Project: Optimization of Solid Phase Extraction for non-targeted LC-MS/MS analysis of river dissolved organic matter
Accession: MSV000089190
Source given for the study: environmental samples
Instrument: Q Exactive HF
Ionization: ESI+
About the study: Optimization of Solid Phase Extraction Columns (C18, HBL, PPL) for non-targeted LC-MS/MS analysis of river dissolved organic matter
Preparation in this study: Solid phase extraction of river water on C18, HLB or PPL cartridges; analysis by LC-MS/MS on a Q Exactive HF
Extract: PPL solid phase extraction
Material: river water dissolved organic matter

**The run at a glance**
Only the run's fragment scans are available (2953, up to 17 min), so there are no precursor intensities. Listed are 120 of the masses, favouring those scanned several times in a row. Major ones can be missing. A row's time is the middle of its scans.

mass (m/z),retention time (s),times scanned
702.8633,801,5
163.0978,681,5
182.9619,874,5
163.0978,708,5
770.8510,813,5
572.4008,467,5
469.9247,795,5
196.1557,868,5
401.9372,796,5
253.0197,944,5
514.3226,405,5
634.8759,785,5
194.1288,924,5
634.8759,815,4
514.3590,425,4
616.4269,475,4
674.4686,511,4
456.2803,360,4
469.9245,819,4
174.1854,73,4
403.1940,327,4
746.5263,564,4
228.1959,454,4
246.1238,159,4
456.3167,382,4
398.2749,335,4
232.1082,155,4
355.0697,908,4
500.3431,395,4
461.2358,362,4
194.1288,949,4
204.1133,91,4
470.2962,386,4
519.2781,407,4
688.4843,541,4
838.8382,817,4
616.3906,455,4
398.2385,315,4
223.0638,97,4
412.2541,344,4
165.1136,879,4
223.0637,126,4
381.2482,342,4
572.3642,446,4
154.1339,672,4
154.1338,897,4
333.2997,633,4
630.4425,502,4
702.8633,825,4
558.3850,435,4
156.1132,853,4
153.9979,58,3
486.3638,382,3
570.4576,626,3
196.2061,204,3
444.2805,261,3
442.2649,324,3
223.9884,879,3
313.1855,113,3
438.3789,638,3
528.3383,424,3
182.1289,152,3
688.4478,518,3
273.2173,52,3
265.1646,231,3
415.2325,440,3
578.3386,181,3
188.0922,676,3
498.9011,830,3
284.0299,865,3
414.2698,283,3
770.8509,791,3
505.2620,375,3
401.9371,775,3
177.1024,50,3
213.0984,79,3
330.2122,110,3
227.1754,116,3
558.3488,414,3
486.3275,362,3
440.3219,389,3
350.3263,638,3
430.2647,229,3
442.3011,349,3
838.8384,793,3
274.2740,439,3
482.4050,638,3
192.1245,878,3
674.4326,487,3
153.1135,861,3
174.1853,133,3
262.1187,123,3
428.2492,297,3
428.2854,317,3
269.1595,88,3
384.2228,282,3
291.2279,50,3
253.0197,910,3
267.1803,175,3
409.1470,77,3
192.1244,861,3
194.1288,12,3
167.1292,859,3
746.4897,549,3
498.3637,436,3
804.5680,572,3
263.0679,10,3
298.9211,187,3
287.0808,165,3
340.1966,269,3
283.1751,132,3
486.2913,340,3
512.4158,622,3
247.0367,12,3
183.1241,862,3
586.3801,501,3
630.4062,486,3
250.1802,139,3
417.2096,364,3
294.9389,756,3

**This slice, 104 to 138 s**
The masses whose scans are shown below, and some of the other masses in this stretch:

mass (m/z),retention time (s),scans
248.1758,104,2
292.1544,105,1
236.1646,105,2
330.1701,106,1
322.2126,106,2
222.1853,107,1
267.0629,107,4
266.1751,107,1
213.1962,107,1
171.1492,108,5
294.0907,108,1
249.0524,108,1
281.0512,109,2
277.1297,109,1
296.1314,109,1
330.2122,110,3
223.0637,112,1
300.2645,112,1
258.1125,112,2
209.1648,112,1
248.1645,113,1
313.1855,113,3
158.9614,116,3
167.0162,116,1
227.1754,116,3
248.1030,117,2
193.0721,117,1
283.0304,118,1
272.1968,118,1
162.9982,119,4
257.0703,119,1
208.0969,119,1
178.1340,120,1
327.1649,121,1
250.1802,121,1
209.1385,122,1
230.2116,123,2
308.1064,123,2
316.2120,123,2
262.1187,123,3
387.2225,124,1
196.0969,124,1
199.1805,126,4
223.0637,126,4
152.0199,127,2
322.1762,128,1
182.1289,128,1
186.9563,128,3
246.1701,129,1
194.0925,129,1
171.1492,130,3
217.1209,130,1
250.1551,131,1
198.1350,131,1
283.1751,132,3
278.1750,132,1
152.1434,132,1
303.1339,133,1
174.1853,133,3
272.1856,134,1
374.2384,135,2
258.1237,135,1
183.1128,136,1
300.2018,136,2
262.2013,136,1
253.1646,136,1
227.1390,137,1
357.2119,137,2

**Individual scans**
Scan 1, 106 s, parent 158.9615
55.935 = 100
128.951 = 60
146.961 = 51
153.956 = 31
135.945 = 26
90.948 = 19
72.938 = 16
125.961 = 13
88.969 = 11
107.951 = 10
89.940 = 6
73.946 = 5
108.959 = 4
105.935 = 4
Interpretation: Likely salt cluster ion.

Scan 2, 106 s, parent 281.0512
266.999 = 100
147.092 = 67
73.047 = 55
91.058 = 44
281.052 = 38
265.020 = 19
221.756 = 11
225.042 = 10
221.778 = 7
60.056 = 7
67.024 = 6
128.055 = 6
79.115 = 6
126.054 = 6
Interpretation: Likely siloxane background ion.

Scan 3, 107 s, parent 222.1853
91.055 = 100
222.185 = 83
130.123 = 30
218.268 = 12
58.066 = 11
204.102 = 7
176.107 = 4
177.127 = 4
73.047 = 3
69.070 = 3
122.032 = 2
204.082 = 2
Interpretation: Likely formula C14H24NO ([M]+, ion C14H24NO+). Class: Benzene and substituted derivatives.
Structure candidates for C14H24NO [M]+, most likely first: C[N+](C)(CCCCCO)Cc1ccccc1 (in silico): 0.19; none of these: 0.81
Peaks: 222.185 C14H24NO+ precursor; 130.123 C7H16NO+ (C7H8 lost); 91.055 C7H7+; 58.066 C3H8N+

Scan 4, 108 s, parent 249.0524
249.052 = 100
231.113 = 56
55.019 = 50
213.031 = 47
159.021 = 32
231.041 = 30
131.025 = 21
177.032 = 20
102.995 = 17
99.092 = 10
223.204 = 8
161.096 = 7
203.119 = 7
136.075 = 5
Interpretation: Ion formula probably C9H14O6P+. This scan alone may not settle the call.
Peaks: 249.052 C9H14O6P+ precursor; 231.041 C9H12O5P+ (H2O lost); 213.031 C9H10O4P+ (2 H2O lost); 177.032 C6H10O4P+ (C3H4O2 lost); 159.021 C6H8O3P+ (C3H6O3 lost); 55.019 C3H3O+

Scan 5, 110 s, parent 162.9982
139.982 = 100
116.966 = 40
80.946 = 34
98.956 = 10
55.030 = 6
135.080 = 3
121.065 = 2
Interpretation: Likely inorganic or metal-containing ion.

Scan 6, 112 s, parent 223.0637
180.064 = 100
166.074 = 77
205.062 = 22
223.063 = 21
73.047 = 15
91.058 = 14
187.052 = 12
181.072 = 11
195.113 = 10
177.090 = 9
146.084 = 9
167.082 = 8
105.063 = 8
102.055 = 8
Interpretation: No formula scored well. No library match.

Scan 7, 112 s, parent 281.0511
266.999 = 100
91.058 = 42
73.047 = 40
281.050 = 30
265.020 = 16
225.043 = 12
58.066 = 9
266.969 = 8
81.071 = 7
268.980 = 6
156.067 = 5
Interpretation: Likely siloxane background ion.

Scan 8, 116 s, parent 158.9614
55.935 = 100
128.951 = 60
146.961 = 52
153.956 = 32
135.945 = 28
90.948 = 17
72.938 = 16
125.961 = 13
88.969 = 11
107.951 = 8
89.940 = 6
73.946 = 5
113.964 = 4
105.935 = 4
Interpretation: Likely salt cluster ion.

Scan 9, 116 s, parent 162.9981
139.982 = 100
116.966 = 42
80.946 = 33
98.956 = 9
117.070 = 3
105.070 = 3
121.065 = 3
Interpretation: Likely inorganic or metal-containing ion.

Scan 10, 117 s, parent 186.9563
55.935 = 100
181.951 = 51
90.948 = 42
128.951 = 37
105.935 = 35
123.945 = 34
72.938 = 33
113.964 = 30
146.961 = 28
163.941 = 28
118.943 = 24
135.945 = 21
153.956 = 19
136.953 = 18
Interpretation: Likely inorganic or metal-containing ion.

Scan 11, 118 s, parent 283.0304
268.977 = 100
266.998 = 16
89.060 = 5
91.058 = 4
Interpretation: Likely inorganic or metal-containing ion.

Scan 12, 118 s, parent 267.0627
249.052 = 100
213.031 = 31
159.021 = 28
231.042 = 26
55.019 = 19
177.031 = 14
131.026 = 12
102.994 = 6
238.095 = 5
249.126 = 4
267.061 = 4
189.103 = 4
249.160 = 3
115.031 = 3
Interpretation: [M+H]+ of C9H15O7P; best candidate, uncertain: 3-[bis(2-carboxyethyl)phosphoryl]propanoic acid, O=C(O)CCP(=O)(CCC(=O)O)CCC(=O)O. Class: Carboxylic acids and derivatives.
Structure candidates for C9H15O7P [M+H]+, most likely first: 3-[bis(2-carboxyethyl)phosphoryl]propanoic acid, O=C(O)CCP(=O)(CCC(=O)O)CCC(=O)O: 0.55; none of these: 0.45
Peaks: 267.061 C9H16O7P+ precursor; 249.052 C9H14O6P+ (H2O lost); 231.042 C9H12O5P+ (2 H2O lost); 213.031 C9H10O4P+ (3 H2O lost); 177.031 C6H10O4P+ (C3H6O3 lost); 159.021 C6H8O3P+; 55.019 C3H3O+

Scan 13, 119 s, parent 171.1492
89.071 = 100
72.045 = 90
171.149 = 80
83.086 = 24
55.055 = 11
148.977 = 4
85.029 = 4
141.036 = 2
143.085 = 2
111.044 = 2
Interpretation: Likely formula C9H18N2O ([M+H]+, ion C9H19N2O+).
Structure candidates for C9H18N2O [M+H]+, most likely first: 3-Cyclohexyl-1,1-dimethylurea, CN(C)C(=O)NC1CCCCC1: 0.24; none of these: 0.76
Peaks: 171.149 C9H19N2O+ precursor; 89.071 C3H9N2O+ (C6H10 lost); 83.086 C6H11+ (C3H8N2O lost); 72.045 C3H6NO+ (C6H13N lost); 55.055 C4H7+

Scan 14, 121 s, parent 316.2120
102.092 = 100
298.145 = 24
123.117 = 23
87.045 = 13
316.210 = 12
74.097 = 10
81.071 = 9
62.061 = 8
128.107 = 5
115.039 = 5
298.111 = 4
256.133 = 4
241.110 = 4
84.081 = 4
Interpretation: Ion formula probably C16H30NO5+.
Structure candidates for C16H29NO5 [M+H]+, most likely first: COC(=O)CCC(=O)OCCN1C(C)(C)CC(O)CC1(C)C: 0.22; CC1(C)CC(OC(=O)CCCC(=O)O)CC(C)(C)N1CCO (in silico): 0.09; C=C(CC(=O)OC)OOCCN1C(C)(C)CC(O)CC1(C)C: 0.06; none of these: 0.63
Peaks: 316.210 C16H30NO5+ precursor; 128.107 C7H14NO+; 123.117 C9H15+; 115.039 C5H7O3+; 102.092 C5H12NO+; 87.045 C4H7O2+; 81.071 C6H9+; 74.097 C4H12N+; 62.061 C2H8NO+

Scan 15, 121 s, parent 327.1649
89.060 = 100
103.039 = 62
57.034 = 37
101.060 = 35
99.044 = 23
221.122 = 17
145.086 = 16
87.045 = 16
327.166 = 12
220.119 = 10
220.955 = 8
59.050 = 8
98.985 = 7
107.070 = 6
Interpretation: Likely formula C13H26O9 ([M+H]+, ion C13H27O9+).
Peaks: 327.166 C13H27O9+ precursor; 145.086 C7H13O3+; 107.070 C4H11O3+; 103.039 C4H7O3+; 101.060 C5H9O2+; 99.044 C5H7O2+; 89.060 C4H9O2+; 87.045 C4H7O2+; 59.050 C3H7O+; 57.034 C3H5O+

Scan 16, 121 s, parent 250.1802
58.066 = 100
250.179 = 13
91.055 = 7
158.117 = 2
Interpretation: Likely formula C15H24NO2 ([M]+, ion C15H24NO2+).
Structure candidates, most likely first: C[N+](C)(CCCCCC(=O)O)Cc1ccccc1 as [M]+ (in silico): 0.16; N,O-Desmethyltramadol, CN(C)CC1CCCCC1(O)c1cccc(O)c1 as [M+H]+: 0.10; none of these: 0.74
Peaks: 250.179 C15H24NO2+ precursor; 91.055 C7H7+; 58.066 C3H8N+

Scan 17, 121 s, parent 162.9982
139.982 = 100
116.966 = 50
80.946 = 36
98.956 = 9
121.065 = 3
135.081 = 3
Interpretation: Likely inorganic or metal-containing ion.

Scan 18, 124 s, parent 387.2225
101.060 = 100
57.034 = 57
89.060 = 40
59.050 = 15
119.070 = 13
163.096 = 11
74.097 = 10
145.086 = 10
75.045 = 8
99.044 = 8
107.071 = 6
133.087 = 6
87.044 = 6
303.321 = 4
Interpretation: Ion formula probably C16H35O10+.
Peaks: 163.096 C7H15O4+; 145.086 C7H13O3+; 133.087 C6H13O3+; 119.070 C5H11O3+; 107.071 C4H11O3+; 101.060 C5H9O2+; 99.044 C5H7O2+; 89.060 C4H9O2+; 87.044 C4H7O2+; 75.045 C3H7O2+; 59.050 C3H7O+; 57.034 C3H5O+

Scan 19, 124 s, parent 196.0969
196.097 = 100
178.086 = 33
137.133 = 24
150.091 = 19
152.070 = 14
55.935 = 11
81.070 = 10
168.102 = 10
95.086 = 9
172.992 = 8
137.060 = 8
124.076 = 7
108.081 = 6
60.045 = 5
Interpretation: The ion is C10H14NO3+.
Peaks: 196.097 C10H14NO3+ precursor; 178.086 C10H12NO2+ (H2O lost); 168.102 C9H14NO2+ (CO lost); 150.091 C9H12NO+ (CH2O2 lost); 137.060 C8H9O2+ (C2H5NO lost); 124.076 C7H10NO+ (C3H4O2 lost); 108.081 C7H10N+ (C3H4O3 lost); 95.086 C7H11+; 81.070 C6H9+; 60.045 C2H6NO+

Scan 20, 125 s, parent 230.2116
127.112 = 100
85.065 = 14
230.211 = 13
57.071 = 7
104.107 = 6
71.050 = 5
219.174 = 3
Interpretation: The ion is C13H28NO2+.
Peaks: 230.211 C13H28NO2+ precursor; 127.112 C8H15O+; 104.107 C5H14NO+; 85.065 C5H9O+; 71.050 C4H7O+; 57.071 C4H9+

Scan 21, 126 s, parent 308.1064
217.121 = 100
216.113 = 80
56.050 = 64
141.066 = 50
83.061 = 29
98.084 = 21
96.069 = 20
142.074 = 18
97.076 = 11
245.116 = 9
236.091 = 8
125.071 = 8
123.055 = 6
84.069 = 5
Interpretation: By mass alone: 141.066 C6H9N2O2+, 125.071 C6H9N2O+, 123.055 C6H7N2O+, 97.076 C5H9N2+, 83.061 C4H7N2+. No formula scored well. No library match.

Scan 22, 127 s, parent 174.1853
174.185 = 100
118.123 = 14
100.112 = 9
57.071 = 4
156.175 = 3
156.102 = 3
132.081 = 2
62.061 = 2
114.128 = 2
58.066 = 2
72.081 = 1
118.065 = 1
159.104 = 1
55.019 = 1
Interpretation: Likely 2-(dibutylamino)ethanol, CCCCN(CCO)CCCC (C10H23NO, [M+H]+). Class: Organonitrogen compounds.
Structure candidates for C10H23NO [M+H]+, most likely first: 2-(dibutylamino)ethanol, CCCCN(CCO)CCCC: 0.81; none of these: 0.19
Peaks: 174.185 C10H24NO+ precursor; 156.175 C10H22N+ (H2O lost); 118.123 C6H16NO+ (*N(CCO)CCCC); 114.128 C7H16N+ (C3H8O lost); 100.112 C6H14N+ (C4H10O lost); 72.081 C4H10N+; 62.061 C2H8NO+; 58.066 C3H8N+; 57.071 C4H9+ (*CCCC)

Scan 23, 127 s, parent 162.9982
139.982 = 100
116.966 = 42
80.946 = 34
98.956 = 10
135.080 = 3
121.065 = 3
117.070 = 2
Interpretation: Likely inorganic or metal-containing ion.

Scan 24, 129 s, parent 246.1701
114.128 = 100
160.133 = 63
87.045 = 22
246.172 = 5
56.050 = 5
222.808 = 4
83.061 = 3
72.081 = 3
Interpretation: The ion is C12H24NO4+. Class: Carboxylic acids and derivatives.
Peaks: 246.172 C12H24NO4+ precursor; 160.133 C8H18NO2+ (C4H6O2 lost); 114.128 C7H16N+; 87.045 C4H7O2+; 56.050 C3H6N+

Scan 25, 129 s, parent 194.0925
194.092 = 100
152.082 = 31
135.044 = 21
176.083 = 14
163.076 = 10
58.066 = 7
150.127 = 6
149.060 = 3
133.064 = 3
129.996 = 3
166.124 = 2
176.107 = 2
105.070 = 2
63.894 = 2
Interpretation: The ion is C9H12N3O2+.
Structure candidates for C9H11N3O2 [M+H]+, most likely first: CC(=O)Nc1cccc(NC(C)=O)n1: 0.18; none of these: 0.82
Peaks: 194.092 C9H12N3O2+ precursor; 152.082 C7H10N3O+ (C2H2O lost); 135.044 C8H7O2+ (CH5N3 lost); 105.070 C8H9+ (CH3N3O2 lost); 58.066 C3H8N+

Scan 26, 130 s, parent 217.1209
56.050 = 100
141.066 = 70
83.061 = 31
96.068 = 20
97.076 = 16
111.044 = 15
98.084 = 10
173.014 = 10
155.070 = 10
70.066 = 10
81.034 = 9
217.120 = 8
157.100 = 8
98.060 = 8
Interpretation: By mass alone: 111.044 C6H7O2+, 97.076 C5H9N2+, 81.034 C5H5O+, 70.066 C4H8N+. No formula scored well. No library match.

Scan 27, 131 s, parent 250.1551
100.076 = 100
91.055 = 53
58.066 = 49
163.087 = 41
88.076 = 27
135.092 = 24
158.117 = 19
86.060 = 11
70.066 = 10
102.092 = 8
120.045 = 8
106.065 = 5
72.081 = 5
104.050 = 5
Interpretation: Ion formula probably C13H20N3O2+.
Peaks: 163.087 C9H11N2O+ (C4H9NO lost); 158.117 C8H16NO2+ (C5H4N2 lost); 135.092 C8H11N2+; 120.045 C7H6NO+; 106.065 C7H8N+; 104.050 C7H6N+; 102.092 C5H12NO+; 100.076 C5H10NO+; 91.055 C7H7+; 88.076 C4H10NO+; 86.060 C4H8NO+; 72.081 C4H10N+; 70.066 C4H8N+; 58.066 C3H8N+

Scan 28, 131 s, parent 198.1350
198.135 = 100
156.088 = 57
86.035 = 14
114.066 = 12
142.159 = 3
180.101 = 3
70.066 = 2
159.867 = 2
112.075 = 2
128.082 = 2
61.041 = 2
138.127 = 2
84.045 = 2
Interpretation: Likely Atrazine-2-hydroxy, CCNc1nc(O)nc(NC(C)C)n1 (C8H15N5O, [M+H]+). Class: Triazines.
Structure candidates for C8H15N5O [M+H]+, most likely first: Atrazine-2-hydroxy, CCNc1nc(O)nc(NC(C)C)n1: 0.80; none of these: 0.20
Peaks: 198.135 C8H16N5O+ precursor; 156.088 C5H10N5O+ (C3H6 lost); 114.066 C4H8N3O+ (C4H8N2 lost); 70.066 C4H8N+

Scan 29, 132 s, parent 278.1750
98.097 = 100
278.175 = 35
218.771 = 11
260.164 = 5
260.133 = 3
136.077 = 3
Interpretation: Likely formula C16H23NO3 ([M+H]+, ion C16H24NO3+).
Peaks: 278.175 C16H24NO3+ precursor; 260.164 C16H22NO2+ (H2O lost); 98.097 C6H12N+

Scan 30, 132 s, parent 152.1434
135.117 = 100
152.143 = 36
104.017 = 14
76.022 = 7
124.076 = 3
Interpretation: The ion is C10H18N+.
Peaks: 152.143 C10H18N+ precursor; 135.117 C10H15+ (NH3 lost)

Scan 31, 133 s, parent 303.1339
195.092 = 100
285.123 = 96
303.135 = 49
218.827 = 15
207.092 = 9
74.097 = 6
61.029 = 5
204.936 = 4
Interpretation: [M+H]+ of C16H18N2O4; best candidate, uncertain: Aspergillspin B, OCC(O)C(O)CC(O)c1nccc2c1[nH]c1ccccc12.
Structure candidates for C16H18N2O4 [M+H]+, most likely first: Aspergillspin B, OCC(O)C(O)CC(O)c1nccc2c1[nH]c1ccccc12: 0.53; none of these: 0.47
Peaks: 303.135 C16H19N2O4+ precursor; 285.123 C16H17N2O3+ (H2O lost); 207.092 C14H11N2+; 195.092 C13H11N2+; 74.097 C4H12N+; 61.029 C2H5O2+

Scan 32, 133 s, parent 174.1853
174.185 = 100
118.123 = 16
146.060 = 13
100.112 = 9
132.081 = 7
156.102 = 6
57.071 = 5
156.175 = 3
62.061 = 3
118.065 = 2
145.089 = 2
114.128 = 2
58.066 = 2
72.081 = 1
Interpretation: [M+H]+ of C10H23NO; best candidate, uncertain: 2-(dibutylamino)ethanol, CCCCN(CCO)CCCC. Class: Organonitrogen compounds.
Structure candidates for C10H23NO [M+H]+, most likely first: 2-(dibutylamino)ethanol, CCCCN(CCO)CCCC: 0.60; none of these: 0.40
Peaks: 174.185 C10H24NO+ precursor; 156.175 C10H22N+ (H2O lost); 118.123 C6H16NO+ (C4H8 lost); 114.128 C7H16N+ (C3H8O lost); 100.112 C6H14N+ (C4H10O lost); 72.081 C4H10N+; 62.061 C2H8NO+; 58.066 C3H8N+; 57.071 C4H9+

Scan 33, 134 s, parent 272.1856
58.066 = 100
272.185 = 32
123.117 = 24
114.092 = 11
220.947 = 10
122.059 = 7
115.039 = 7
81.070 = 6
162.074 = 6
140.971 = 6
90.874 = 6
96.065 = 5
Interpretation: Likely formula C14H25NO4 ([M+H]+, ion C14H26NO4+).
Structure candidates for C14H25NO4 [M+H]+, most likely first: COC(=O)CCC(=O)OC1CC(C)(C)NC(C)(C)C1: 0.25; CC1(C)CC(OC(=O)CCCC(=O)O)CC(C)(C)N1: 0.23; CC(CC(=O)OC1CC(C)(C)NC(C)(C)C1)C(=O)O: 0.04; none of these: 0.48
Peaks: 272.185 C14H26NO4+ precursor; 123.117 C9H15+; 122.059 C7H8NO+; 115.039 C5H7O3+; 114.092 C6H12NO+; 81.070 C6H9+; 58.066 C3H8N+

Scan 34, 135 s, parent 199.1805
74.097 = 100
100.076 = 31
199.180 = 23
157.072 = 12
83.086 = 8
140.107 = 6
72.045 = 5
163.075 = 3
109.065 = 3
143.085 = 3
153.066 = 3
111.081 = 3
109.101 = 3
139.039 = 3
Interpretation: Likely formula C11H22N2O ([M+H]+, ion C11H23N2O+). Class: Organic carbonic acids and derivatives.
Structure candidates for C11H22N2O [M+H]+, most likely first: 3-cyclohexyl-1,1-diethylurea, CCN(CC)C(=O)NC1CCCCC1: 0.20; none of these: 0.80
Peaks: 199.180 C11H23N2O+ precursor; 140.107 C8H14NO+ (C3H9N lost); 100.076 C5H10NO+ (C6H13N lost); 83.086 C6H11+; 74.097 C4H12N+; 72.045 C3H6NO+

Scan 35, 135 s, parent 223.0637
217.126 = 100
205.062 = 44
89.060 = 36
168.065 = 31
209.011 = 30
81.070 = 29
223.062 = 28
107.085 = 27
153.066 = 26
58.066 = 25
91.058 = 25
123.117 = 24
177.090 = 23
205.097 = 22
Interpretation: By mass alone: 107.085 C8H11+, 89.060 C4H9O2+, 81.070 C6H9+. Commonly read as 89.060 (polyethylene glycol unit), though other structures fit. No formula scored well. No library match.

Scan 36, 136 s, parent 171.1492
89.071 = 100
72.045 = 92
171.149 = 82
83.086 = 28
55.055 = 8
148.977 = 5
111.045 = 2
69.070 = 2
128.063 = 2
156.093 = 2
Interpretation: Likely formula C9H18N2O ([M+H]+, ion C9H19N2O+).
Structure candidates for C9H18N2O [M+H]+, most likely first: 3-Cyclohexyl-1,1-dimethylurea, CN(C)C(=O)NC1CCCCC1: 0.24; none of these: 0.76
Peaks: 171.149 C9H19N2O+ precursor; 89.071 C3H9N2O+ (C6H10 lost); 83.086 C6H11+ (C3H8N2O lost); 72.045 C3H6NO+ (C6H13N lost); 55.055 C4H7+

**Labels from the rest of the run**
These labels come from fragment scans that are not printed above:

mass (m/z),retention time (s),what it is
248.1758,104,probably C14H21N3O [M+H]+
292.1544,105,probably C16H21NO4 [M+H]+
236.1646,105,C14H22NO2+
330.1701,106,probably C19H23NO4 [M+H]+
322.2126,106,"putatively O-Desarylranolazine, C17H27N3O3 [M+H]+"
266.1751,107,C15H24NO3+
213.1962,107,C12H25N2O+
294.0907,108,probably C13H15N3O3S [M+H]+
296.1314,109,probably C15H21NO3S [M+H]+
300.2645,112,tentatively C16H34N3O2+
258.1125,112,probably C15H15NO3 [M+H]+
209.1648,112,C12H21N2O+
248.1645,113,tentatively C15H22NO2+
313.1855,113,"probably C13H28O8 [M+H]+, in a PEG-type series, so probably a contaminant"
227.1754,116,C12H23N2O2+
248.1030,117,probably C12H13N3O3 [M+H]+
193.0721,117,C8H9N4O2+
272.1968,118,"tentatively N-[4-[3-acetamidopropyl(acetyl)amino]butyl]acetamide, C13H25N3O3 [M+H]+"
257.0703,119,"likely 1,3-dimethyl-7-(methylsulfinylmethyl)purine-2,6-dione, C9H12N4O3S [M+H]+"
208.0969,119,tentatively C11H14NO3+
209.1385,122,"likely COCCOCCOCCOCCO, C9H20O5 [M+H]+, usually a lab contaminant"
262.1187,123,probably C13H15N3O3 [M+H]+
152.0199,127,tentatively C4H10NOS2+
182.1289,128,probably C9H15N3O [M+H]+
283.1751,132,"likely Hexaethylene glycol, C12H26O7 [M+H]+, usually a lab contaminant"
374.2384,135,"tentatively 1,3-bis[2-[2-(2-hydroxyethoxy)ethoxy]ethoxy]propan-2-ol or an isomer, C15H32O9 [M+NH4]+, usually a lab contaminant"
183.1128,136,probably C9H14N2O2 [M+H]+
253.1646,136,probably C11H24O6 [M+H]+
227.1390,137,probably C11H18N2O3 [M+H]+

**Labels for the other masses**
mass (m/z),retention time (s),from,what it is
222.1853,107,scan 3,probably C14H24NO [M]+
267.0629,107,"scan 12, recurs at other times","tentatively 3-[bis(2-carboxyethyl)phosphoryl]propanoic acid, C9H15O7P [M+H]+ (perhaps background, or a peak's tail)"
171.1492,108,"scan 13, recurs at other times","probably C9H18N2O [M+H]+ (perhaps background, or a peak's tail)"
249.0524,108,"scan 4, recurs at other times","tentatively C9H14O6P+ (perhaps background, or a peak's tail)"
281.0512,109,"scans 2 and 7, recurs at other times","probably a siloxane background ion (perhaps background, or a peak's tail)"
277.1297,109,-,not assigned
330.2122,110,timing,"probably [M+NH4]+ of the molecule that gives 313.1855 (C13H28O8), in a PEG-type series, so probably a contaminant"
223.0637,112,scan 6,not assigned
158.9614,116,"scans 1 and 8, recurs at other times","probably a salt cluster ion (perhaps background, or a peak's tail)"
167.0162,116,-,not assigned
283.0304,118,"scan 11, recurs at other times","probably an inorganic or metal-containing ion (perhaps background, or a peak's tail)"
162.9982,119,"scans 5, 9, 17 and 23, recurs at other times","probably an inorganic or metal-containing ion (perhaps background, or a peak's tail)"
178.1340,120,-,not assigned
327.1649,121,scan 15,probably C13H26O9 [M+H]+
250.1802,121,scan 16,probably C15H24NO2 [M]+
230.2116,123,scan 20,C13H28NO2+
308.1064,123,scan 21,not assigned
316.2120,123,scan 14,tentatively C16H30NO5+
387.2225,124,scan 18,tentatively C16H35O10+
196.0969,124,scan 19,C10H14NO3+
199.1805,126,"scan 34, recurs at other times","probably C11H22N2O [M+H]+ (perhaps background, or a peak's tail)"
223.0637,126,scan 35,not assigned
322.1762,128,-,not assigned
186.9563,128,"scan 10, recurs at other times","probably an inorganic or metal-containing ion (perhaps background, or a peak's tail)"
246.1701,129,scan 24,C12H24NO4+
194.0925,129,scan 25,C9H12N3O2+
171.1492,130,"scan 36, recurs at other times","probably C9H18N2O [M+H]+ (perhaps background, or a peak's tail)"
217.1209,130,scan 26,not assigned
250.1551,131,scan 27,tentatively C13H20N3O2+
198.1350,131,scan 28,"likely Atrazine-2-hydroxy, C8H15N5O [M+H]+"
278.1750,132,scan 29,probably C16H23NO3 [M+H]+
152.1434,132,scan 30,C10H18N+
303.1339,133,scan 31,"tentatively Aspergillspin B, C16H18N2O4 [M+H]+"
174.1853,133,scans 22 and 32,"likely 2-(dibutylamino)ethanol, C10H23NO [M+H]+, usually a lab contaminant"
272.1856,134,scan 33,probably C14H25NO4 [M+H]+
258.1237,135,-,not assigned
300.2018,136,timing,"probably [M+NH4]+ of the molecule that gives 283.1751 (likely Hexaethylene glycol), usually a lab contaminant"
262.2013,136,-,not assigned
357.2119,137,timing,"probably [M+H]+ of the molecule that gives 374.2384 (C15H32O9), usually a lab contaminant"

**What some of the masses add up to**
- At 113 s, 2 masses probably come from one molecule, C13H28O8, in a PEG-type series, so probably a contaminant: 313.1855 [M+H]+ and 330.2122 [M+NH4]+.
- At 132 s, 2 masses probably come from one molecule, likely Hexaethylene glycol (C12H26O7), usually a lab contaminant: 283.1751 [M+H]+ and 300.2018 [M+NH4]+.
- At 135 s, 2 masses probably come from one molecule, tentatively 1,3-bis[2-[2-(2-hydroxyethoxy)ethoxy]ethoxy]propan-2-ol or an isomer (C15H32O9), usually a lab contaminant: 374.2384 [M+NH4]+ and 357.2119 [M+H]+.